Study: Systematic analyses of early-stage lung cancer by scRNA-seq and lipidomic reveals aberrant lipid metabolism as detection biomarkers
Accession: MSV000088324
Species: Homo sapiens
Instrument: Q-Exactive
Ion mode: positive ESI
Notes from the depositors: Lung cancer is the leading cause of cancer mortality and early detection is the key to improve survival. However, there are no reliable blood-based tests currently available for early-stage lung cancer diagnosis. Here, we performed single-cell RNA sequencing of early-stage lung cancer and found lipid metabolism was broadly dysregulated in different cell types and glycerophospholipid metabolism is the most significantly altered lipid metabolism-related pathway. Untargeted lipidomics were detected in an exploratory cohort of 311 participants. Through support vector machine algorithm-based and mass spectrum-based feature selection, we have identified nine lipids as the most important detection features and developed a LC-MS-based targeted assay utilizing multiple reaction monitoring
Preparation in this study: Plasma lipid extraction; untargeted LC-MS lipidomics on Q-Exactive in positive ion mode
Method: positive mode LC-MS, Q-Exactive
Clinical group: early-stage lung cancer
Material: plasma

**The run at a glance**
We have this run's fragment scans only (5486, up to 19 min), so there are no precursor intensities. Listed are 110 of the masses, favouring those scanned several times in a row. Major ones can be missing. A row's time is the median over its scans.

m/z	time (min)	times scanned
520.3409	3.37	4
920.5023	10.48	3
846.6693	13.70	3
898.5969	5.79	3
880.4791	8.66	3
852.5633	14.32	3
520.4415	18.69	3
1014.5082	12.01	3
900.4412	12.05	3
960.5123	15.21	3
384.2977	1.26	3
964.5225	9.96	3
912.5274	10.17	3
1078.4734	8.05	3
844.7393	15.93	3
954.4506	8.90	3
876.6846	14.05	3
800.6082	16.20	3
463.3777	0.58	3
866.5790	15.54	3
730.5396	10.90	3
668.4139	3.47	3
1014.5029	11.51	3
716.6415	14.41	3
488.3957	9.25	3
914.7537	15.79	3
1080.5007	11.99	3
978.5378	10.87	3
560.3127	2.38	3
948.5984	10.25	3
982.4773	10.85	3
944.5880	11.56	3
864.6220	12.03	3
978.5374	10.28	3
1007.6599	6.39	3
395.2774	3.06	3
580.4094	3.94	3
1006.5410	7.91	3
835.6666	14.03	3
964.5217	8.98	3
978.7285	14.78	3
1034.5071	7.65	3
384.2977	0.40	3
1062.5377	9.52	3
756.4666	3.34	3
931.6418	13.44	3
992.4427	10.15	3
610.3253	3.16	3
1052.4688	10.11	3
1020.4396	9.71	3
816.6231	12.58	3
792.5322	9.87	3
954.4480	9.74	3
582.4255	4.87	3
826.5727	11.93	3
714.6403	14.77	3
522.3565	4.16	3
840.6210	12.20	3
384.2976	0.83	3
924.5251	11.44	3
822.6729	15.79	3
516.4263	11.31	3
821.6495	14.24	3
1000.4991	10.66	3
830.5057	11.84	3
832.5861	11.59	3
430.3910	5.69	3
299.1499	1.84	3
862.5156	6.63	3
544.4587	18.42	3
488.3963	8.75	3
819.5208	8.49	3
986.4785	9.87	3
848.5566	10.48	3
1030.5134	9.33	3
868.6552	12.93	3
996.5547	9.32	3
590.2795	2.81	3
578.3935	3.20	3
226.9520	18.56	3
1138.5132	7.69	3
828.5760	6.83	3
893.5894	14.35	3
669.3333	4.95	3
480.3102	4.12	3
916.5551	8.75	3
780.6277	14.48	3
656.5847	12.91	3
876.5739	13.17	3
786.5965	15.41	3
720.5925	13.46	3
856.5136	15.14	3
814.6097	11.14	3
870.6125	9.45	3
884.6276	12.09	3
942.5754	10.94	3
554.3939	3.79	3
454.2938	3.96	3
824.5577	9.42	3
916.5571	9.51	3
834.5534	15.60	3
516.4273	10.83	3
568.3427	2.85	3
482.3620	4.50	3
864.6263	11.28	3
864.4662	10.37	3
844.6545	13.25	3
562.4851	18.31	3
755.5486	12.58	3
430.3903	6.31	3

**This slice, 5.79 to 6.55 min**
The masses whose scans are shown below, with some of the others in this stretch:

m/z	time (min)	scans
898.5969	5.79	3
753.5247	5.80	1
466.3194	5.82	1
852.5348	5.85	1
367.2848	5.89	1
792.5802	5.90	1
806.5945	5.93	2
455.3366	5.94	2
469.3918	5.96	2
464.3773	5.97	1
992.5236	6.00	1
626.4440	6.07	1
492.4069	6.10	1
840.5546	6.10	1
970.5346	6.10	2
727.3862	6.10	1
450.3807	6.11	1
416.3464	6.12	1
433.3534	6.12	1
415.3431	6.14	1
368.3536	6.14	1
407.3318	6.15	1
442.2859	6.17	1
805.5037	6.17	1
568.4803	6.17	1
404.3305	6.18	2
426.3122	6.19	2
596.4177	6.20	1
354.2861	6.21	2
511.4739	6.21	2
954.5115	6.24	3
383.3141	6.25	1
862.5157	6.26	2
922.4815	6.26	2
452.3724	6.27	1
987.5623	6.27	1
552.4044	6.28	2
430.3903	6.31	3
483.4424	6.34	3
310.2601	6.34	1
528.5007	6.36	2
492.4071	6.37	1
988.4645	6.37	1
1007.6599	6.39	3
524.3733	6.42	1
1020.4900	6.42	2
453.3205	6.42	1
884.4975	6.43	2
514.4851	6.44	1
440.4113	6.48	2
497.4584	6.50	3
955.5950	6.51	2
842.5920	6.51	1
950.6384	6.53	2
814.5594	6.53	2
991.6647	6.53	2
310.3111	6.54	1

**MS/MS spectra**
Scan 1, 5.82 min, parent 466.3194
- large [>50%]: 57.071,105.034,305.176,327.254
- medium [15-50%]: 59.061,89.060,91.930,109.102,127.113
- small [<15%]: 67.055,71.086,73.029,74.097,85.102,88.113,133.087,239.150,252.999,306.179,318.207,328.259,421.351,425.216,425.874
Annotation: Ion C26H44NO6+, likely [M+NH4]+ of C26H40O6; structure open. Likely class: Benzene and substituted derivatives.
Chance of each structure for C26H40O6 [M+NH4]+: 2,3-di(octanoyloxy)propyl benzoate, CCCCCCCC(=O)OCC(COC(=O)c1ccccc1)OC(=O)CCCCCCC 49%; CCCCCCCC(=O)OCC(COC(=O)CCCCCCC)OC(=O)c1ccccc1 (in silico) 4%; other 47%
Annotated peaks: 57.071: C4H9+; 67.055: C5H7+; 71.086: C5H11+; 73.029: C3H5O2+; 105.034: C7H5O+; 109.102: C8H13+; 127.113: C8H15O+; 305.176: C18H25O4+; 327.254: C19H35O4+

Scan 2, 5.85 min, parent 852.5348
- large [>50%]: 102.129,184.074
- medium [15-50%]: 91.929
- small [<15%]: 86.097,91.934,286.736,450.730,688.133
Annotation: Fragments with one fitting formula: 102.129 C6H16N+, 86.097 C5H12N+. Formula: undetermined. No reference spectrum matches.

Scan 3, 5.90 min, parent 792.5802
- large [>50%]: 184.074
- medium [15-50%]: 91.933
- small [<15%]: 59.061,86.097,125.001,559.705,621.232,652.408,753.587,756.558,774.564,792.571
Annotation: Lipid PC 34:1;O2 (C42H82NO10P, [M+H]+); chains and positions are not fixed.
Annotated peaks: 86.097: C5H12N+; 125.001: C2H6O4P+; 774.564: C42H81NO9P+ (loss of H2O)

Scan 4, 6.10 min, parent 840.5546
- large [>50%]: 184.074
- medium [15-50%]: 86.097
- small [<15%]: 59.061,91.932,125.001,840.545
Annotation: Precursor ion composition C49H79NO8P+; no structure assigned.
Annotated peaks: 86.097: C5H12N+; 125.001: C2H6O4P+

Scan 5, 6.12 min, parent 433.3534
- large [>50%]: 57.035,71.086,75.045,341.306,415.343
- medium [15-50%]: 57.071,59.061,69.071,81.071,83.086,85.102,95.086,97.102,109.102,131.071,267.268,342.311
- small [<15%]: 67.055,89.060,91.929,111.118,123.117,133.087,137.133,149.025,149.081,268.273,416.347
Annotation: Ion C24H49O6+, likely [M+H]+ of C24H48O6; structure open. Likely class: Glycerolipids.
Chance of each structure for C24H48O6 [M+H]+: 3-(2,3-Dihydroxypropoxy)-2-hydroxypropyl stearate, CCCCCCCCCCCCCCCCCC(=O)OCC(O)COCC(O)CO 44%; CCCCCCCCCCCCCCCCCC(=O)OC(CO)COCC(O)CO 5%; [2-(2,3-dihydroxypropoxy)-3-hydroxypropyl] octadecanoate, CCCCCCCCCCCCCCCCCC(=O)OCC(CO)OCC(O)CO 4%; other 47%
Annotated peaks: 57.035: C3H5O+; 57.071: C4H9+; 67.055: C5H7+; 69.071: C5H9+; 71.086: C5H11+; 75.045: C3H7O2+; 81.071: C6H9+; 83.086: C6H11+; 85.102: C6H13+; 95.086: C7H11+; 97.102: C7H13+; 109.102: C8H13+; 111.118: C8H15+; 123.117: C9H15+; 131.071: C6H11O3+; 137.133: C10H17+; 149.081: C6H13O4+; 341.306: C21H41O3+ (loss of C3H8O3); 415.343: C24H47O5+ (loss of H2O)

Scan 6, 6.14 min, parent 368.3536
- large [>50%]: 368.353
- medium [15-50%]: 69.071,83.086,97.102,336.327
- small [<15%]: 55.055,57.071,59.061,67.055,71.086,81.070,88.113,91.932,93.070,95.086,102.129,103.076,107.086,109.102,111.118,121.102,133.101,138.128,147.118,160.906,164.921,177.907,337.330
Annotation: Ion C23H46NO2+, likely [M+H]+ of C23H45NO2; structure open.
Annotated peaks: 55.055: C4H7+; 57.071: C4H9+; 67.055: C5H7+; 69.071: C5H9+; 71.086: C5H11+; 81.070: C6H9+; 83.086: C6H11+; 88.113: C5H14N+; 93.070: C7H9+; 95.086: C7H11+; 97.102: C7H13+; 102.129: C6H16N+; 103.076: C5H11O2+; 107.086: C8H11+; 109.102: C8H13+; 111.118: C8H15+; 121.102: C9H13+; 133.101: C10H13+; 138.128: C9H16N+; 147.118: C11H15+; 336.327: C22H42NO+ (loss of CH4O); 368.353: C23H46NO2+ (precursor)

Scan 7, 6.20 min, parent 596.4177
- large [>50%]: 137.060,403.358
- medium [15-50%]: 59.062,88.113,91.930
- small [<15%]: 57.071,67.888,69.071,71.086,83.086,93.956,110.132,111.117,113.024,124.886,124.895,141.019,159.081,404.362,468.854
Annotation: Ion C33H58NO8+, likely [M+NH4]+ of C33H54O8; structure open.
Annotated peaks: 57.071: C4H9+; 69.071: C5H9+; 71.086: C5H11+; 111.117: C8H15+; 113.024: C5H5O3+; 137.060: C8H9O2+; 141.019: C6H5O4+; 159.081: C11H11O+; 403.358: C27H47O2+

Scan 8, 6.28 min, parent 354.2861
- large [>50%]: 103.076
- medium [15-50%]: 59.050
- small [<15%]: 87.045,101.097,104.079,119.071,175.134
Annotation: Ion C17H40NO6+, likely [M+NH4]+ of C17H36O6; structure open. Likely class: Organooxygen compounds.
Chance of each structure for C17H36O6 [M+NH4]+: CCCCOCCOCCOCOCCOCCOCCCC 42%; other 58%
Annotated peaks: 59.050: C3H7O+; 87.045: C4H7O2+; 103.076: C5H11O2+; 175.134: C9H19O3+

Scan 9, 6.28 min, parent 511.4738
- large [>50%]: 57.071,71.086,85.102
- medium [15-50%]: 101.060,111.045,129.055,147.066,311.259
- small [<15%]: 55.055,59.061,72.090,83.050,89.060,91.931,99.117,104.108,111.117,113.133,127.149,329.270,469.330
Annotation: Ion formula C32H63O4+; adduct and structure open. Likely class: Fatty Acyls.
Annotated peaks: 55.055: C4H7+; 57.071: C4H9+; 71.086: C5H11+; 83.050: C5H7O+; 85.102: C6H13+; 99.117: C7H15+; 101.060: C5H9O2+; 111.045: C6H7O2+; 111.117: C8H15+; 113.133: C8H17+; 129.055: C6H9O3+; 147.066: C6H11O4+; 311.259: C19H35O3+; 329.270: C19H37O4+

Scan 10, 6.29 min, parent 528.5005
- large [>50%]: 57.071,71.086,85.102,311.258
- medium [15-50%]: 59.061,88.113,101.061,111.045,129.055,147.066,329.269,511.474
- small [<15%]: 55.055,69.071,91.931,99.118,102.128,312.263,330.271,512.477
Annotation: Ion formula C32H66NO4+; adduct and structure open. Likely class: Fatty Acyls.
Annotated peaks: 57.071: C4H9+; 69.071: C5H9+; 71.086: C5H11+; 85.102: C6H13+; 99.118: C7H15+; 101.061: C5H9O2+; 111.045: C6H7O2+; 129.055: C6H9O3+; 147.066: C6H11O4+; 329.269: C19H37O4+; 511.474: C32H63O4+ (loss of NH3)

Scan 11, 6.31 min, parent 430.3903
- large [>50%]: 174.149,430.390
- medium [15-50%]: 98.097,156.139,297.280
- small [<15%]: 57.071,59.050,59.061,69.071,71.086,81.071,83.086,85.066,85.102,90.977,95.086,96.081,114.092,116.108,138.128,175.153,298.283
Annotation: Ion C25H52NO4+, likely [M+H]+ of C25H51NO4; structure open. Likely class: Fatty Acyls.
Chance of each structure for C25H51NO4 [M+H]+: CCCCCCCCCCCCCCCC(=O)OC(C)CN(CC(C)O)CC(C)O (in silico) 19%; other 81%
Annotated peaks: 57.071: C4H9+; 59.050: C3H7O+; 69.071: C5H9+; 71.086: C5H11+; 81.071: C6H9+; 83.086: C6H11+; 85.066: C5H9O+; 85.102: C6H13+; 95.086: C7H11+; 96.081: C6H10N+; 98.097: C6H12N+; 114.092: C6H12NO+; 116.108: C6H14NO+; 138.128: C9H16N+; 156.139: C9H18NO+; 174.149: C9H20NO2+; 297.280: C19H37O2+; 430.390: C25H52NO4+ (precursor)

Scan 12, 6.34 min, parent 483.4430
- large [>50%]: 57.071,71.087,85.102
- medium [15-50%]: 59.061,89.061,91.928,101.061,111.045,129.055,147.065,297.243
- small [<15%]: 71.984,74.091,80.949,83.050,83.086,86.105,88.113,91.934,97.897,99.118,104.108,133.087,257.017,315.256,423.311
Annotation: Ion C30H59O4+, likely [M+H]+ of C30H58O4; structure open. Likely class: Fatty Acyls.
Chance of each structure for C30H58O4 [M+H]+: bis(10-methylundecyl) hexanedioate, CC(C)CCCCCCCCCOC(=O)CCCCC(=O)OCCCCCCCCCC(C)C 24%; didodecyl hexanedioate, CCCCCCCCCCCCOC(=O)CCCCC(=O)OCCCCCCCCCCCC 9%; bis(2-ethyldecyl) hexanedioate, CCCCCCCCC(CC)COC(=O)CCCCC(=O)OCC(CC)CCCCCCCC 5%; bis(2-butyloctyl) hexanedioate, CCCCCCC(CCCC)COC(=O)CCCCC(=O)OCC(CCCC)CCCCCC 4%; other 58%
Annotated peaks: 57.071: C4H9+; 71.087: C5H11+; 83.050: C5H7O+; 85.102: C6H13+; 99.118: C7H15+; 101.061: C5H9O2+; 111.045: C6H7O2+; 129.055: C6H9O3+; 147.065: C6H11O4+; 297.243: C18H33O3+; 315.256: C18H35O4+

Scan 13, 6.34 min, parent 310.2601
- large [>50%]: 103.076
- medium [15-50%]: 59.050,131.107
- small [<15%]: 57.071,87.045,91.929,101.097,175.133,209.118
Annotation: Ion C15H36NO5+, likely [M+NH4]+ of C15H32O5; structure open. Likely class: Organooxygen compounds.
Chance of each structure for C15H32O5 [M+NH4]+: CCCCOCCOCCOCOCCOCCCC (in silico) 19%; other 81%
Annotated peaks: 57.071: C4H9+; 59.050: C3H7O+; 87.045: C4H7O2+; 101.097: C6H13O+; 103.076: C5H11O2+; 131.107: C7H15O2+

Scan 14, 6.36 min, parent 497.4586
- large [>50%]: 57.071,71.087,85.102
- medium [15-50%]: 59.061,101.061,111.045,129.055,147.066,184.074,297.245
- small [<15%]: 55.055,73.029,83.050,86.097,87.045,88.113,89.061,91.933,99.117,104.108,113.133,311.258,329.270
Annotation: Ion formula C31H61O4+; adduct and structure open. Likely class: Fatty Acyls.
Annotated peaks: 55.055: C4H7+; 57.071: C4H9+; 71.087: C5H11+; 73.029: C3H5O2+; 85.102: C6H13+; 99.117: C7H15+; 101.061: C5H9O2+; 111.045: C6H7O2+; 113.133: C8H17+; 129.055: C6H9O3+; 147.066: C6H11O4+; 297.245: C18H33O3+; 311.258: C19H35O3+

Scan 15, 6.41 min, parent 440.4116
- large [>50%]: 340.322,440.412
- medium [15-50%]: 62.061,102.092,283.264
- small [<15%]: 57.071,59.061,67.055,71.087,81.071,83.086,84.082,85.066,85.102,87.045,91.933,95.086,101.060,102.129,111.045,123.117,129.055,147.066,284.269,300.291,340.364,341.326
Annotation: Ion C27H54NO3+, likely [M+H]+ of C27H53NO3; structure open.
Chance of each structure for C27H53NO3 [M+H]+: CCCCCCCCCCCCCCCC(=O)OCCN1C(C)(C)CC(O)CC1(C)C (in silico) 20%; other 80%
Annotated peaks: 57.071: C4H9+; 62.061: C2H8NO+; 67.055: C5H7+; 71.087: C5H11+; 81.071: C6H9+; 83.086: C6H11+; 84.082: C5H10N+; 85.066: C5H9O+; 85.102: C6H13+; 87.045: C4H7O2+; 95.086: C7H11+; 101.060: C5H9O2+; 102.092: C5H12NO+; 102.129: C6H16N+; 111.045: C6H7O2+; 123.117: C9H15+; 129.055: C6H9O3+; 283.264: C18H35O2+; 300.291: C18H38NO2+; 340.322: C21H42NO2+; 440.412: C27H54NO3+ (precursor)

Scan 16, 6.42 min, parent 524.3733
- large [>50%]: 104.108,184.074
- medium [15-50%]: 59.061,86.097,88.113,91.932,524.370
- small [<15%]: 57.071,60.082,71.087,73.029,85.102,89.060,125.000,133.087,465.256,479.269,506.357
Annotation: [M+H]+ of LPC 18:0, C26H54NO7P (rule-based lipid annotation).
Annotated peaks: 57.071: C4H9+; 60.082: C3H10N+; 71.087: C5H11+; 73.029: C3H5O2+; 85.102: C6H13+; 86.097: C5H12N+; 88.113: C5H14N+; 104.108: C5H14NO+; 125.000: C2H6O4P+; 524.370: C26H55NO7P+ (precursor)

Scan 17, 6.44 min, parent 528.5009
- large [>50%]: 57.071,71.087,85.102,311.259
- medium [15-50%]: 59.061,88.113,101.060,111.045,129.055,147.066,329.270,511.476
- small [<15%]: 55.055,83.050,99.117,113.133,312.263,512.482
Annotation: Ion formula C32H66NO4+; adduct and structure open. Likely class: Fatty Acyls.
Annotated peaks: 55.055: C4H7+; 57.071: C4H9+; 71.087: C5H11+; 85.102: C6H13+; 99.117: C7H15+; 101.060: C5H9O2+; 111.045: C6H7O2+; 113.133: C8H17+; 129.055: C6H9O3+; 147.066: C6H11O4+; 329.270: C19H37O4+; 511.476: C32H63O4+ (loss of NH3)

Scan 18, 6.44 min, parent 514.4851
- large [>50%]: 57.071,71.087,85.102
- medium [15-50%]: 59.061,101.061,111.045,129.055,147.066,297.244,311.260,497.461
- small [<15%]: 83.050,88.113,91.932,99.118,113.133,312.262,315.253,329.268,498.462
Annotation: Ion C31H64NO4+, likely [M+NH4]+ of C31H60O4; structure open. Likely class: Fatty Acyls.
Chance of each structure for C31H60O4 [M+NH4]+: 1-O-dodecyl 6-O-tridecyl hexanedioate, CCCCCCCCCCCCCOC(=O)CCCCC(=O)OCCCCCCCCCCCC 11%; CC(C)CCCCCCCCCCOC(=O)CCCCC(=O)OCCCCCCCCCC(C)C (in silico) 4%; other 85%
Annotated peaks: 57.071: C4H9+; 71.087: C5H11+; 83.050: C5H7O+; 85.102: C6H13+; 99.118: C7H15+; 101.061: C5H9O2+; 111.045: C6H7O2+; 129.055: C6H9O3+; 147.066: C6H11O4+; 315.253: C18H35O4+; 497.461: C31H61O4+ (loss of NH3)

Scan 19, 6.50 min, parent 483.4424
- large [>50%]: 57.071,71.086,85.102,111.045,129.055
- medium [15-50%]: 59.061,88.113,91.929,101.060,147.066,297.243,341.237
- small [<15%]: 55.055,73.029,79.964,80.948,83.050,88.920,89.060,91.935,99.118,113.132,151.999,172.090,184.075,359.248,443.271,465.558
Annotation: Ion C30H59O4+, likely [M+H]+ of C30H58O4; structure open. Likely class: Fatty Acyls.
Chance of each structure for C30H58O4 [M+H]+: bis(10-methylundecyl) hexanedioate, CC(C)CCCCCCCCCOC(=O)CCCCC(=O)OCCCCCCCCCC(C)C 24%; didodecyl hexanedioate, CCCCCCCCCCCCOC(=O)CCCCC(=O)OCCCCCCCCCCCC 9%; bis(2-ethyldecyl) hexanedioate, CCCCCCCCC(CC)COC(=O)CCCCC(=O)OCC(CC)CCCCCCCC 5%; bis(2-butyloctyl) hexanedioate, CCCCCCC(CCCC)COC(=O)CCCCC(=O)OCC(CCCC)CCCCCC 4%; other 58%
Annotated peaks: 55.055: C4H7+; 57.071: C4H9+; 71.086: C5H11+; 73.029: C3H5O2+; 83.050: C5H7O+; 85.102: C6H13+; 99.118: C7H15+; 101.060: C5H9O2+; 111.045: C6H7O2+; 113.132: C8H17+; 129.055: C6H9O3+; 147.066: C6H11O4+; 297.243: C18H33O3+

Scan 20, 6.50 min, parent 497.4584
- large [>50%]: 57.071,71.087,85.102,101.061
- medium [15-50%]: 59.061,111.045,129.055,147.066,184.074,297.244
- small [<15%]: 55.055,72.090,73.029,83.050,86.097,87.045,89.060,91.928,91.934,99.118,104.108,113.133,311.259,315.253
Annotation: Ion formula C31H61O4+; adduct and structure open. Likely class: Fatty Acyls.
Annotated peaks: 55.055: C4H7+; 57.071: C4H9+; 71.087: C5H11+; 83.050: C5H7O+; 85.102: C6H13+; 87.045: C4H7O2+; 99.118: C7H15+; 101.061: C5H9O2+; 111.045: C6H7O2+; 113.133: C8H17+; 129.055: C6H9O3+; 147.066: C6H11O4+; 297.244: C18H33O3+; 311.259: C19H35O3+

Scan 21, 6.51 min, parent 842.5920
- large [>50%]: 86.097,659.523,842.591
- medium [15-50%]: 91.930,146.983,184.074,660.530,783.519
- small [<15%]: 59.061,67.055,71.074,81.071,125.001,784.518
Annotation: Level 4: C44H86NO10P | [M+Na]+.
Annotated peaks: 86.097: C5H12N+; 146.983: C2H5NaO4P+; 783.519: C41H77NaO10P+ (loss of C3H9N); 784.518: C40H76NNaO10P+ (loss of C4H10); 842.591: C44H86NNaO10P+ (precursor)

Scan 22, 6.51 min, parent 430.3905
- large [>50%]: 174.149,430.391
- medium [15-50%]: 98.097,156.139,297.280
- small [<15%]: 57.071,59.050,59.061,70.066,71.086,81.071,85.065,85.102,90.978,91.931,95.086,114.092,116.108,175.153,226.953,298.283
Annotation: Ion C25H52NO4+, likely [M+H]+ of C25H51NO4; structure open. Likely class: Fatty Acyls.
Chance of each structure for C25H51NO4 [M+H]+: CCCCCCCCCCCCCCCC(=O)OC(C)CN(CC(C)O)CC(C)O (in silico) 19%; other 81%
Annotated peaks: 57.071: C4H9+; 59.050: C3H7O+; 70.066: C4H8N+; 71.086: C5H11+; 81.071: C6H9+; 85.065: C5H9O+; 85.102: C6H13+; 95.086: C7H11+; 98.097: C6H12N+; 114.092: C6H12NO+; 116.108: C6H14NO+; 156.139: C9H18NO+; 174.149: C9H20NO2+; 297.280: C19H37O2+; 430.391: C25H52NO4+ (precursor)

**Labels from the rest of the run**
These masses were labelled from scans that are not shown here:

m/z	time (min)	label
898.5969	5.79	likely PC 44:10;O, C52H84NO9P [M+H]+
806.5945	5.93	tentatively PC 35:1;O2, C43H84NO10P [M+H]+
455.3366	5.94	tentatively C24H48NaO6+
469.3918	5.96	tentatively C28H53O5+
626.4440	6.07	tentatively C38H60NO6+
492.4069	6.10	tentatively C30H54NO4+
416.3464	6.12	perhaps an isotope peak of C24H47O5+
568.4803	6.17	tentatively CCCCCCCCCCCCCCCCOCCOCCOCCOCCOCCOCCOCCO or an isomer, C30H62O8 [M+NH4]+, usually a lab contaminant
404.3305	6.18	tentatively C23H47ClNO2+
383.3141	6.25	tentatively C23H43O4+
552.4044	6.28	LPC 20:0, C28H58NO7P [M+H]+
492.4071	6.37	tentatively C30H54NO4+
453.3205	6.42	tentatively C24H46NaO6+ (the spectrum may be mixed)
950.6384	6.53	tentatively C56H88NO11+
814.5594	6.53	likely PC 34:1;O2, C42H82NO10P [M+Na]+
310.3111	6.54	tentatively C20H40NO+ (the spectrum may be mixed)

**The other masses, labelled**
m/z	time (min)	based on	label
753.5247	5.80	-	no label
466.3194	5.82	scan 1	probably C26H40O6 [M+NH4]+
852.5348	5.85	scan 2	no label
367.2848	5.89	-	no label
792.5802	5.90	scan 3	PC 34:1;O2, C42H82NO10P [M+H]+
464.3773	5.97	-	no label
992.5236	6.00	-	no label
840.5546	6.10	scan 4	C49H79NO8P+
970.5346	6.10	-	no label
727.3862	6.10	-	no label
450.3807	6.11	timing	probably [M+NH4]+ of the molecule that gives 433.3534 (C24H48O6)
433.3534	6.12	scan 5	probably C24H48O6 [M+H]+
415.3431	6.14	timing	probably [M+H-H2O]+ of the molecule that gives 433.3534 (C24H48O6)
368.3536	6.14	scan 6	probably C23H45NO2 [M+H]+
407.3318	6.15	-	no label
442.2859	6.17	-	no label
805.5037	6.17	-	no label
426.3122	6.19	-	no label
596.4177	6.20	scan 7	probably C33H54O8 [M+NH4]+
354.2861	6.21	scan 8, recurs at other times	probably C17H36O6 [M+NH4]+ (perhaps background, or a peak's tail)
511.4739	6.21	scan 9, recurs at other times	C32H63O4+ (perhaps background, or a peak's tail)
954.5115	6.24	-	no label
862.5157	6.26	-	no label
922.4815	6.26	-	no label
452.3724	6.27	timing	probably [M+Na]+ of the molecule that gives 430.3903 (C25H51NO4)
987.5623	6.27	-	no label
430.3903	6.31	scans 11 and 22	probably C25H51NO4 [M+H]+
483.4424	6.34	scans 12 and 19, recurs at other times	probably C30H58O4 [M+H]+ (perhaps background, or a peak's tail)
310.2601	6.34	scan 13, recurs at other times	probably C15H32O5 [M+NH4]+ (perhaps background, or a peak's tail)
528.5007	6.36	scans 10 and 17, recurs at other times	C32H66NO4+ (perhaps background, or a peak's tail)
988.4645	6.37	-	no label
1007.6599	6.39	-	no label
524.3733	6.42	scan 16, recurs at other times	LPC 18:0, C26H54NO7P [M+H]+ (perhaps background, or a peak's tail)
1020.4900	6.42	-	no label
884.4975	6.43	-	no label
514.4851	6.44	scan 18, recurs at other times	probably C31H60O4 [M+NH4]+ (perhaps background, or a peak's tail)
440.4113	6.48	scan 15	probably C27H53NO3 [M+H]+
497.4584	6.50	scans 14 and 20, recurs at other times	C31H61O4+ (perhaps background, or a peak's tail)
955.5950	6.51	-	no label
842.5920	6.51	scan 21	probably C44H86NO10P [M+Na]+
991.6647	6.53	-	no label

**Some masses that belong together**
- At 6.12 min, 3 masses probably come from one molecule, C24H48O6: 433.3534 [M+H]+, 450.3807 [M+NH4]+ and 415.3431 [M+H-H2O]+.
- At 6.31 min, 2 masses probably come from one molecule, C25H51NO4: 430.3903 [M+H]+ and 452.3724 [M+Na]+.